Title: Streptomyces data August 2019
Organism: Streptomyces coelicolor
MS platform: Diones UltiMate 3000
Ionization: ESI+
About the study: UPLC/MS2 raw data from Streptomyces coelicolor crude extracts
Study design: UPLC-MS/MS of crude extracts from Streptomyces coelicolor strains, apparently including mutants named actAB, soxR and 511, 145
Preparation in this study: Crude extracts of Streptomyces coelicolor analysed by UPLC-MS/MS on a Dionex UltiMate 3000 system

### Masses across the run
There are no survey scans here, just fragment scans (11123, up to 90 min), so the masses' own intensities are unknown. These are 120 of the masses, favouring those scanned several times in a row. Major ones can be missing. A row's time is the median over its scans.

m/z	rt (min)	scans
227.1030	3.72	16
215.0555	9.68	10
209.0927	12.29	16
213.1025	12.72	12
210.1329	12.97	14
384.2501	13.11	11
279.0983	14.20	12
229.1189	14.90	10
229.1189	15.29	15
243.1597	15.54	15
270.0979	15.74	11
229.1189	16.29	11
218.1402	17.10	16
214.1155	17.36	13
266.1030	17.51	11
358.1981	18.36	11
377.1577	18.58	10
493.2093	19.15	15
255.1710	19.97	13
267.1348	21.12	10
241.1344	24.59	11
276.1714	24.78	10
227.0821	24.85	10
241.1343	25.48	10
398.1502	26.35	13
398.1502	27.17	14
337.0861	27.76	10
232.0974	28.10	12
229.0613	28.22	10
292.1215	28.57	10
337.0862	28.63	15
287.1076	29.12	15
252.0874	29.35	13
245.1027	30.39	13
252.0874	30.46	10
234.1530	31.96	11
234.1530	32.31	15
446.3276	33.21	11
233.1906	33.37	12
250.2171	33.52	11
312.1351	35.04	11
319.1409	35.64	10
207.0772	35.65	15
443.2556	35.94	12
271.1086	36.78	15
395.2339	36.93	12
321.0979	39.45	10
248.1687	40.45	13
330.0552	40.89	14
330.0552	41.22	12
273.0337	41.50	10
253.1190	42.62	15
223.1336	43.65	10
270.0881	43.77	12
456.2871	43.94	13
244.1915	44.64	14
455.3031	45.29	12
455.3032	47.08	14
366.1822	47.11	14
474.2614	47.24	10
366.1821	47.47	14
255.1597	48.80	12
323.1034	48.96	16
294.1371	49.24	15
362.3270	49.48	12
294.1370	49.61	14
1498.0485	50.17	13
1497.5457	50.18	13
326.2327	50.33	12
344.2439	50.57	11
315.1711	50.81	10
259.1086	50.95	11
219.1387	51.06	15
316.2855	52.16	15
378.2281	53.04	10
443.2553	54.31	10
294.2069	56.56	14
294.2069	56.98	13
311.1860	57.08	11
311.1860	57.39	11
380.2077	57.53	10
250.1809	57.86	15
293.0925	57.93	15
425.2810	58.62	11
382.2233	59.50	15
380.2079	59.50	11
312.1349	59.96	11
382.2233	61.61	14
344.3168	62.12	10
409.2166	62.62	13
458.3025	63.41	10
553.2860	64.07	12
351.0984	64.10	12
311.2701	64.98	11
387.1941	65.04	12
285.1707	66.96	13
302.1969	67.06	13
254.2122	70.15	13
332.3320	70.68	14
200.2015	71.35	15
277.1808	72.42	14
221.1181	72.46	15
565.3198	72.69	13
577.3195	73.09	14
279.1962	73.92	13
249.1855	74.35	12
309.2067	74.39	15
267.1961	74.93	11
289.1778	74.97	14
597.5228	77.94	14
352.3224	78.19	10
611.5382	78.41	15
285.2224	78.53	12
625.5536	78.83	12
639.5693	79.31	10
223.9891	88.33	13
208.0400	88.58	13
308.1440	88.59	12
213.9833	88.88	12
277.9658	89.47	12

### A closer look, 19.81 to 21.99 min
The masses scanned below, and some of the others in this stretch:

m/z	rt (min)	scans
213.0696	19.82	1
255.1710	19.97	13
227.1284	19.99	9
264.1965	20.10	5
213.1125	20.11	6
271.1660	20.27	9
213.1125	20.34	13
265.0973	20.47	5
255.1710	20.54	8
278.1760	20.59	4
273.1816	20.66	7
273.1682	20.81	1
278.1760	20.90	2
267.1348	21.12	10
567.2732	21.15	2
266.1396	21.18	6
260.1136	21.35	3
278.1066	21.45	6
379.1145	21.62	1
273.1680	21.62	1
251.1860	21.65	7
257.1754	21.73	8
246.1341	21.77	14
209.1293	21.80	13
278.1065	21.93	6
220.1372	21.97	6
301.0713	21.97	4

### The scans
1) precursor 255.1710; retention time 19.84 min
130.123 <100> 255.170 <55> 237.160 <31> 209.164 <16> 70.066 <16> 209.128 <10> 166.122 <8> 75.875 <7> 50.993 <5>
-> Likely formula C13H22N2O3 ([M+H]+, ion C13H23N2O3+). (p = 0.77).
Peak assignments:
- 70.066: C4H8N+
- 130.123: C7H16NO+
- 166.122: C10H16NO+ (loss of C3H7NO2)
- 209.164: C12H21N2O+ (loss of CH2O2)
- 237.160: C13H21N2O2+ (loss of H2O)
- 255.170: precursor

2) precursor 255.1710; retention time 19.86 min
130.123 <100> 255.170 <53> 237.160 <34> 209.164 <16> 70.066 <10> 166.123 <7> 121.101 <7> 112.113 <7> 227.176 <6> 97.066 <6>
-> Likely formula C13H22N2O3 ([M+H]+, ion C13H23N2O3+). (p = 0.77). Likely class: Carboxylic acids and derivatives.
Peak assignments:
- 70.066: C4H8N+
- 97.066: C6H9O+
- 112.113: C7H14N+
- 121.101: C9H13+
- 130.123: C7H16NO+
- 166.123: C10H16NO+ (loss of C3H7NO2)
- 227.176: C12H23N2O2+ (loss of CO)
- 237.160: C13H21N2O2+ (loss of H2O)
- 255.170: precursor

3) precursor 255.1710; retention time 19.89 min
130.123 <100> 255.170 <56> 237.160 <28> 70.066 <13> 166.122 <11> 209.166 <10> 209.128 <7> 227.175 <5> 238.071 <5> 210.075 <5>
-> Likely formula C13H22N2O3 ([M+H]+, ion C13H23N2O3+). (p = 0.76). Likely class: Carboxylic acids and derivatives.
Peak assignments:
- 70.066: C4H8N+
- 130.123: C7H16NO+
- 166.122: C10H16NO+ (loss of C3H7NO2)
- 209.128: C11H17N2O2+ (loss of C2H6O)
- 209.166: C12H21N2O+ (loss of CH2O2)
- 227.175: C12H23N2O2+ (loss of CO)
- 237.160: C13H21N2O2+ (loss of H2O)
- 255.170: precursor

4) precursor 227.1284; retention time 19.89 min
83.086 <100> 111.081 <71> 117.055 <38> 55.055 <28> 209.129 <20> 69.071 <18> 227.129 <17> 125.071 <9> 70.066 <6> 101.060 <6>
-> Likely formula C12H18O4 ([M+H]+, ion C12H19O4+). (p = 0.86).
Peak assignments:
- 55.055: C4H7+
- 69.071: C5H9+
- 83.086: C6H11+
- 101.060: C5H9O2+
- 111.081: C7H11O+
- 117.055: C5H9O3+
- 227.129: precursor

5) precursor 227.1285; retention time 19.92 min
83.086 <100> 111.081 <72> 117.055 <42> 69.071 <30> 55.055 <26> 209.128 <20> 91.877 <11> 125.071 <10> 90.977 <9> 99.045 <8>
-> Likely formula C12H18O4 ([M+H]+, ion C12H19O4+). (p = 0.86).
Peak assignments:
- 55.055: C4H7+
- 69.071: C5H9+
- 83.086: C6H11+
- 99.045: C5H7O2+
- 111.081: C7H11O+
- 117.055: C5H9O3+

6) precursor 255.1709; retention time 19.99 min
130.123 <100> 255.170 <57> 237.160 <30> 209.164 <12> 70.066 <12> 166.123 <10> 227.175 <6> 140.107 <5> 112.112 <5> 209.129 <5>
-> Likely formula C13H22N2O3 ([M+H]+, ion C13H23N2O3+). (p = 0.78). Likely class: Carboxylic acids and derivatives.
Peak assignments:
- 70.066: C4H8N+
- 112.112: C7H14N+
- 130.123: C7H16NO+
- 140.107: C8H14NO+
- 166.123: C10H16NO+ (loss of C3H7NO2)
- 209.129: C11H17N2O2+ (loss of C2H6O)
- 209.164: C12H21N2O+ (loss of CH2O2)
- 227.175: C12H23N2O2+ (loss of CO)
- 237.160: C13H21N2O2+ (loss of H2O)
- 255.170: precursor

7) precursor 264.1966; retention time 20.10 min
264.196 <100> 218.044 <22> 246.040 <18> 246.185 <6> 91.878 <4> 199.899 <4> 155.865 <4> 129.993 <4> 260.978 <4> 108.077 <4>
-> Ion formula probably C16H26NO2+.

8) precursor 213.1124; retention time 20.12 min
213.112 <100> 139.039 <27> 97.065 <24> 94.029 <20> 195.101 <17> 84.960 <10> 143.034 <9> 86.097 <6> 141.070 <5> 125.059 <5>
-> Mass differences fit H2O to 195.101. Small ions: 143.034 C6H7O4+, 139.039 C7H7O3+, 125.059 C7H9O2+, 97.065 C6H9O+.

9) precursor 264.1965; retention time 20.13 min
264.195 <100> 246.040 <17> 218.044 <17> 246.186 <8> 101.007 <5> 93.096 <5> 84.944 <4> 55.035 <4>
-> Ion formula probably C16H26NO2+.

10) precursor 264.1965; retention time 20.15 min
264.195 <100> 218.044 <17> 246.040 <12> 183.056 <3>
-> Ion formula probably C16H26NO2+.

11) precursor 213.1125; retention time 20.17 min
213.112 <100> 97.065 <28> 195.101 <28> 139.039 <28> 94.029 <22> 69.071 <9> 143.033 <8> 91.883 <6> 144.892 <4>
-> Ion formula probably C11H17O4+. (p = 0.51).
Peak assignments:
- 69.071: C5H9+
- 97.065: C6H9O+
- 139.039: C7H7O3+ (loss of C4H10O)
- 195.101: C11H15O3+ (loss of H2O)
- 213.112: precursor
Candidates for C11H16O4 [M+H]+, with the chance of each:
- Germicidin N, CCc1c(O)cc(C(C)C(C)O)oc1=O: 0.18
- Germicidin O, Cc1c(C(C)C(C)O)oc(=O)c(C)c1O: 0.05
- other: 0.77

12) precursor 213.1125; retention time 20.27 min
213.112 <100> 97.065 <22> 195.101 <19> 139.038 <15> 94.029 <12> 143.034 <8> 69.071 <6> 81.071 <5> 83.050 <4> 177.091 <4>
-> Mass differences fit H2O to 195.101, 2 H2O to 177.091, C5H8O4 to 81.071. Small ions: 97.065 C6H9O+.

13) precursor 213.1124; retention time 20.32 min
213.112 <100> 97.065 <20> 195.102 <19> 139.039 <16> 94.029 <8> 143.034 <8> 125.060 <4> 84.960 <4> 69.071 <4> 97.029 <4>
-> Mass differences fit H2O to 195.102. Small ions: 139.039 C7H7O3+, 125.060 C7H9O2+, 97.065 C6H9O+, 97.029 C5H5O2+.

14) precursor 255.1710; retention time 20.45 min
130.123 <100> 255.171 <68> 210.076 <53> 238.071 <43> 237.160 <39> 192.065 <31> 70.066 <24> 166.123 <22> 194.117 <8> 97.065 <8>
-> Likely formula C13H22N2O3 ([M+H]+, ion C13H23N2O3+). (p = 0.73). Likely class: Carboxylic acids and derivatives.
Peak assignments:
- 70.066: C4H8N+
- 97.065: C6H9O+
- 130.123: C7H16NO+
- 166.123: C10H16NO+ (loss of C3H7NO2)
- 194.117: C11H16NO2+ (loss of C2H7NO)
- 237.160: C13H21N2O2+ (loss of H2O)
- 255.171: precursor

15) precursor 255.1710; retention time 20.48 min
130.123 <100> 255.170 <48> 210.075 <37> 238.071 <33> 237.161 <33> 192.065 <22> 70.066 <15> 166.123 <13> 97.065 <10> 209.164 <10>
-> Likely formula C13H22N2O3 ([M+H]+, ion C13H23N2O3+). This scan alone may not settle the call. (p = 0.81).
Peak assignments:
- 70.066: C4H8N+
- 97.065: C6H9O+
- 130.123: C7H16NO+
- 166.123: C10H16NO+ (loss of C3H7NO2)
- 237.161: C13H21N2O2+ (loss of H2O)
- 255.170: precursor

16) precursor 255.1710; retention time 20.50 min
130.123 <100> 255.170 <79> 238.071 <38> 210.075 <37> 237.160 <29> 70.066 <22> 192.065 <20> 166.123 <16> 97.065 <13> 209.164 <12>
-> Likely formula C13H22N2O3 ([M+H]+, ion C13H23N2O3+). (p = 0.73).
Peak assignments:
- 70.066: C4H8N+
- 97.065: C6H9O+
- 130.123: C7H16NO+
- 166.123: C10H16NO+ (loss of C3H7NO2)
- 209.164: C12H21N2O+ (loss of CH2O2)
- 237.160: C13H21N2O2+ (loss of H2O)
- 255.170: precursor

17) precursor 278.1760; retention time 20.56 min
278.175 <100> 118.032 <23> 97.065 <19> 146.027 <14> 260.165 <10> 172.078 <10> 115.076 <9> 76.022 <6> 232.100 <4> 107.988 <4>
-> Likely formula C16H23NO3 ([M+H]+, ion C16H24NO3+).

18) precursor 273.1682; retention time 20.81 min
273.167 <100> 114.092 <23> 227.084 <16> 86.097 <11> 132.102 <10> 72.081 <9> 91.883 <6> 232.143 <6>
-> Small ions: 114.092 C6H12NO+.

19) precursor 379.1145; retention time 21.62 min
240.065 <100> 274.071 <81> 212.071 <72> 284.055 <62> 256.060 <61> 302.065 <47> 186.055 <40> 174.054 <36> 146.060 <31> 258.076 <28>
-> Ion formula probably C17H19N2O8+. (p = 0.59).
Peak assignments:
- 146.060: C9H8NO+
- 174.054: C10H8NO2+
- 186.055: C11H8NO2+
- 212.071: C13H10NO2+
- 240.065: C14H10NO3+
- 256.060: C14H10NO4+
- 258.076: C14H12NO4+
- 274.071: C14H12NO5+
- 284.055: C15H10NO5+
- 302.065: C15H12NO6+ (loss of C2H7NO2)

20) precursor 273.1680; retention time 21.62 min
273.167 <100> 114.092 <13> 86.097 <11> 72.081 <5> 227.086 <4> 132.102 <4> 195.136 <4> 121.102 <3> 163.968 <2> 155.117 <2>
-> Small ions: 114.092 C6H12NO+, 86.097 C5H12N+. Often a marker: 86.097 (leucine or isoleucine immonium); isomers are possible.

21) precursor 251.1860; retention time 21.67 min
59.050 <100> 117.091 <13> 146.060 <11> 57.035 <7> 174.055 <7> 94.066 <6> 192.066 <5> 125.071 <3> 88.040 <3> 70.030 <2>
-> Ion formula probably C12H27O5+. This spectrum alone may not be enough to confirm it. (p = 0.84).
Peak assignments:
- 59.050: C3H7O+
- 117.091: C6H13O2+
Candidates for C12H26O5 [M+H]+, with the chance of each:
- Tetrapropylene glycol, CC(O)COC(C)COC(C)COC(C)CO: 0.21
- other: 0.79

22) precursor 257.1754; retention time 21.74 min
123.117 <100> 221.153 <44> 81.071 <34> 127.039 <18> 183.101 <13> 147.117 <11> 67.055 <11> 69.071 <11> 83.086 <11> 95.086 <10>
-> Likely formula C14H24O4 ([M+H]+, ion C14H25O4+). (p = 0.94).
Peak assignments:
- 67.055: C5H7+
- 69.071: C5H9+
- 81.071: C6H9+
- 83.086: C6H11+
- 95.086: C7H11+
- 123.117: C9H15+
- 127.039: C6H7O3+
- 147.117: C11H15+
- 183.101: C10H15O3+ (loss of C4H10O)
- 221.153: C14H21O2+ (loss of 2 H2O)

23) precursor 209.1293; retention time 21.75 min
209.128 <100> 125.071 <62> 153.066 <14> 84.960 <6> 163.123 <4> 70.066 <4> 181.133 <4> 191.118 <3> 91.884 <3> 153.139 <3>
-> Composition C11H17N2O2+; not identified further. (p = 0.97).
Peak assignments:
- 70.066: C4H8N+
- 125.071: C6H9N2O+ (loss of C5H8O)
- 153.066: C7H9N2O2+ (loss of C4H8)
- 153.139: C9H17N2+ (loss of C2O2)
- 163.123: C10H15N2+ (loss of CH2O2)
- 181.133: C10H17N2O+ (loss of CO)
- 191.118: C11H15N2O+ (loss of H2O)
- 209.128: precursor

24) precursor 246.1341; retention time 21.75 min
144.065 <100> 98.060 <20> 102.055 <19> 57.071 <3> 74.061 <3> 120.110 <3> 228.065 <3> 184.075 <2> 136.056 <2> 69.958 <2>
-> Likely formula C11H19NO5 ([M+H]+, ion C11H20NO5+). (p = 0.99). Likely class: Carboxylic acids and derivatives.
Peak assignments:
- 98.060: C5H8NO+
- 102.055: C4H8NO2+
- 144.065: C6H10NO3+

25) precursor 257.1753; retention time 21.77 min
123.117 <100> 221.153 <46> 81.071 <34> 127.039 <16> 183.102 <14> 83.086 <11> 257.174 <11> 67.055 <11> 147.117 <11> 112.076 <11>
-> Likely formula C14H24O4 ([M+H]+, ion C14H25O4+). (p = 0.95).
Peak assignments:
- 67.055: C5H7+
- 81.071: C6H9+
- 83.086: C6H11+
- 123.117: C9H15+
- 127.039: C6H7O3+
- 147.117: C11H15+
- 183.102: C10H15O3+ (loss of C4H10O)
- 221.153: C14H21O2+ (loss of 2 H2O)
- 257.174: precursor

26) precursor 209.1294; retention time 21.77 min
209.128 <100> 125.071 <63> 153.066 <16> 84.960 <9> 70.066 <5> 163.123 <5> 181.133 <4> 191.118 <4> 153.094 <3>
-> Composition C11H17N2O2+; not identified further. (p = 0.97).
Peak assignments:
- 70.066: C4H8N+
- 125.071: C6H9N2O+ (loss of C5H8O)
- 153.066: C7H9N2O2+ (loss of C4H8)
- 163.123: C10H15N2+ (loss of CH2O2)
- 181.133: C10H17N2O+ (loss of CO)
- 191.118: C11H15N2O+ (loss of H2O)
- 209.128: precursor

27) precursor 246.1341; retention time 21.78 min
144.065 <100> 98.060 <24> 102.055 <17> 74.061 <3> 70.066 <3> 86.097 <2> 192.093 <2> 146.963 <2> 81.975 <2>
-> Likely formula C11H19NO5 ([M+H]+, ion C11H20NO5+). (p = 0.99). Likely class: Carboxylic acids and derivatives.
Peak assignments:
- 98.060: C5H8NO+
- 102.055: C4H8NO2+
- 144.065: C6H10NO3+

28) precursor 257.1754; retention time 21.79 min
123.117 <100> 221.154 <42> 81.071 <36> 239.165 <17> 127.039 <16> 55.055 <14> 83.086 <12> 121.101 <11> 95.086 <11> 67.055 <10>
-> Likely formula C14H24O4 ([M+H]+, ion C14H25O4+). (p = 0.95).
Peak assignments:
- 81.071: C6H9+
- 83.086: C6H11+
- 95.086: C7H11+
- 121.101: C9H13+
- 123.117: C9H15+
- 127.039: C6H7O3+
- 221.154: C14H21O2+ (loss of 2 H2O)
- 239.165: C14H23O3+ (loss of H2O)

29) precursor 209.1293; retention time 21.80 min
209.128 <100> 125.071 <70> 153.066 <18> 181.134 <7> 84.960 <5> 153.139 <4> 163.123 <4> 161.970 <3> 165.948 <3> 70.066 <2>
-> Composition C11H17N2O2+; not identified further. (p = 0.97).
Peak assignments:
- 125.071: C6H9N2O+ (loss of C5H8O)
- 153.066: C7H9N2O2+ (loss of C4H8)
- 153.139: C9H17N2+ (loss of C2O2)
- 163.123: C10H15N2+ (loss of CH2O2)
- 181.134: C10H17N2O+ (loss of CO)
- 209.128: precursor

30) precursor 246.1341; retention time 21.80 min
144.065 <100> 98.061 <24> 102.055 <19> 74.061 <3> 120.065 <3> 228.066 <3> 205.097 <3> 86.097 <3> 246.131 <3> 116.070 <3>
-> Likely formula C11H19NO5 ([M+H]+, ion C11H20NO5+). (p = 0.99). Likely class: Carboxylic acids and derivatives.
Peak assignments:
- 98.061: C5H8NO+
- 102.055: C4H8NO2+
- 144.065: C6H10NO3+

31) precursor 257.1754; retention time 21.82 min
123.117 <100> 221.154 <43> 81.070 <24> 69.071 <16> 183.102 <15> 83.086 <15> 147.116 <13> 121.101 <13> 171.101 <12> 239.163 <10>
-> Likely formula C14H24O4 ([M+H]+, ion C14H25O4+). (p = 0.92).
Peak assignments:
- 69.071: C5H9+
- 81.070: C6H9+
- 83.086: C6H11+
- 121.101: C9H13+
- 123.117: C9H15+
- 147.116: C11H15+
- 171.101: C9H15O3+ (loss of C5H10O)
- 183.102: C10H15O3+ (loss of C4H10O)
- 221.154: C14H21O2+ (loss of 2 H2O)

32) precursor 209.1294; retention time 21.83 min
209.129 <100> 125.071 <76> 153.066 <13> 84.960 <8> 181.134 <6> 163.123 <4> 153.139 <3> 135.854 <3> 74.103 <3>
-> Composition C11H17N2O2+; not identified further. (p = 0.97).
Peak assignments:
- 125.071: C6H9N2O+ (loss of C5H8O)
- 153.066: C7H9N2O2+ (loss of C4H8)
- 153.139: C9H17N2+ (loss of C2O2)
- 163.123: C10H15N2+ (loss of CH2O2)
- 181.134: C10H17N2O+ (loss of CO)
- 209.129: precursor

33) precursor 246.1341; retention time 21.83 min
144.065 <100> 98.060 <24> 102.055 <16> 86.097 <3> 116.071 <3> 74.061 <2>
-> Likely formula C11H19NO5 ([M+H]+, ion C11H20NO5+). (p = 0.99). Likely class: Carboxylic acids and derivatives.
Peak assignments:
- 98.060: C5H8NO+
- 102.055: C4H8NO2+
- 144.065: C6H10NO3+

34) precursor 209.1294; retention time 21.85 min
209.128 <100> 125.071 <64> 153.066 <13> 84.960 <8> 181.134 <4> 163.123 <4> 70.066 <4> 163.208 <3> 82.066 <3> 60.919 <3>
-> Composition C11H17N2O2+; not identified further. (p = 0.97).
Peak assignments:
- 82.066: C5H8N+
- 125.071: C6H9N2O+ (loss of C5H8O)
- 153.066: C7H9N2O2+ (loss of C4H8)
- 163.123: C10H15N2+ (loss of CH2O2)
- 181.134: C10H17N2O+ (loss of CO)
- 209.128: precursor

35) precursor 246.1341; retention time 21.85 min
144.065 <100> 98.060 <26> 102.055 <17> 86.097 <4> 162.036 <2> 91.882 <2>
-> Likely formula C11H19NO5 ([M+H]+, ion C11H20NO5+). (p = 0.98).
Peak assignments:
- 98.060: C5H8NO+
- 102.055: C4H8NO2+
- 144.065: C6H10NO3+

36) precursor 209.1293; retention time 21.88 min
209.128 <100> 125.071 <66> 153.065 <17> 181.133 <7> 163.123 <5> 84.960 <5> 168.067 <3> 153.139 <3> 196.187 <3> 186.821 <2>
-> Composition C11H17N2O2+; not identified further. (p = 0.97).
Peak assignments:
- 125.071: C6H9N2O+ (loss of C5H8O)
- 153.065: C7H9N2O2+ (loss of C4H8)
- 153.139: C9H17N2+ (loss of C2O2)
- 163.123: C10H15N2+ (loss of CH2O2)
- 181.133: C10H17N2O+ (loss of CO)
- 209.128: precursor

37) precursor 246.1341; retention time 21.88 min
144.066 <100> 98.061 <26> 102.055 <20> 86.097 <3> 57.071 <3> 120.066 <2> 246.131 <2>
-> Likely formula C11H19NO5 ([M+H]+, ion C11H20NO5+). (p = 0.99).
Peak assignments:
- 98.061: C5H8NO+
- 102.055: C4H8NO2+
- 144.066: C6H10NO3+
- 246.131: precursor

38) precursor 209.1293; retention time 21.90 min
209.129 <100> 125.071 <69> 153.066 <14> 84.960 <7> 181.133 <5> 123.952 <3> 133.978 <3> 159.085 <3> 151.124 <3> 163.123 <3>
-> Composition C11H17N2O2+; not identified further. (p = 0.97).
Peak assignments:
- 125.071: C6H9N2O+ (loss of C5H8O)
- 151.124: C9H15N2+ (loss of C2H2O2)
- 153.066: C7H9N2O2+ (loss of C4H8)
- 163.123: C10H15N2+ (loss of CH2O2)
- 181.133: C10H17N2O+ (loss of CO)
- 209.129: precursor

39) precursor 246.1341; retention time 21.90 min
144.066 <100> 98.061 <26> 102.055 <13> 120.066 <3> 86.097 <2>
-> Likely formula C11H19NO5 ([M+H]+, ion C11H20NO5+). (p = 0.99). Likely class: Carboxylic acids and derivatives.
Peak assignments:
- 98.061: C5H8NO+
- 102.055: C4H8NO2+
- 144.066: C6H10NO3+

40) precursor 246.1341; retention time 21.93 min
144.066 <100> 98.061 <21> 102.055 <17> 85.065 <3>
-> Likely formula C11H19NO5 ([M+H]+, ion C11H20NO5+). (p = 0.99). Likely class: Carboxylic acids and derivatives.
Peak assignments:
- 98.061: C5H8NO+
- 102.055: C4H8NO2+
- 144.066: C6H10NO3+

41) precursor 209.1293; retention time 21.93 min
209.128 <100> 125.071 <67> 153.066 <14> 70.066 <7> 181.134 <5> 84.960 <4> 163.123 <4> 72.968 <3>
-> Composition C11H17N2O2+; not identified further. (p = 0.97).
Peak assignments:
- 70.066: C4H8N+
- 125.071: C6H9N2O+ (loss of C5H8O)
- 153.066: C7H9N2O2+ (loss of C4H8)
- 163.123: C10H15N2+ (loss of CH2O2)
- 181.134: C10H17N2O+ (loss of CO)
- 209.128: precursor

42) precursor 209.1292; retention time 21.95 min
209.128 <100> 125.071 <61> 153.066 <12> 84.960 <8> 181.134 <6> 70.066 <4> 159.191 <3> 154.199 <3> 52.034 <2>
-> Composition C11H17N2O2+; not identified further. (p = 0.97).
Peak assignments:
- 70.066: C4H8N+
- 125.071: C6H9N2O+ (loss of C5H8O)
- 153.066: C7H9N2O2+ (loss of C4H8)
- 181.134: C10H17N2O+ (loss of CO)
- 209.128: precursor

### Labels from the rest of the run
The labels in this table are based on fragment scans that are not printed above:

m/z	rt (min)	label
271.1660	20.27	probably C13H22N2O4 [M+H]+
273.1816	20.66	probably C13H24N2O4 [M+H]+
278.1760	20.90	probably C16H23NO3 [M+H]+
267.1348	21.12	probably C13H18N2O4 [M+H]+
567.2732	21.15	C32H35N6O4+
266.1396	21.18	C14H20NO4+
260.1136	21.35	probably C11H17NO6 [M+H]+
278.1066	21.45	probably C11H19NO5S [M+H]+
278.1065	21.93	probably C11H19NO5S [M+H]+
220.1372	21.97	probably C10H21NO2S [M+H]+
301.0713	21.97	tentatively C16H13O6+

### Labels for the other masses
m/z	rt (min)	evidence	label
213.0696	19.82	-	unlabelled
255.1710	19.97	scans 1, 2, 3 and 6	probably C13H22N2O3 [M+H]+
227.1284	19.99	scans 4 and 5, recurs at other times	probably C12H18O4 [M+H]+ (perhaps background, or a peak's tail)
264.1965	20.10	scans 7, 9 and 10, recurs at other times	tentatively C16H26NO2+ (perhaps background, or a peak's tail)
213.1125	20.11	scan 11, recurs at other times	tentatively C11H17O4+ (perhaps background, or a peak's tail)
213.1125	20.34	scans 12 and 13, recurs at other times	unlabelled (perhaps background, or a peak's tail)
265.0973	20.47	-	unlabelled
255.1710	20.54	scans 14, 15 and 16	probably C13H22N2O3 [M+H]+
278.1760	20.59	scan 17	probably C16H23NO3 [M+H]+
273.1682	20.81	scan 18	unlabelled
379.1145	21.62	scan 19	tentatively C17H19N2O8+
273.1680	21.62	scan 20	unlabelled
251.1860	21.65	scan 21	tentatively C12H27O5+
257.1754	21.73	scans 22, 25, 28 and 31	probably C14H24O4 [M+H]+
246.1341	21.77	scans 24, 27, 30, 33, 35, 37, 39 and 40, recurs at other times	probably C11H19NO5 [M+H]+ (perhaps background, or a peak's tail)
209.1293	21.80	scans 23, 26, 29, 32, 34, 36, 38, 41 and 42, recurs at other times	C11H17N2O2+ (perhaps background, or a peak's tail)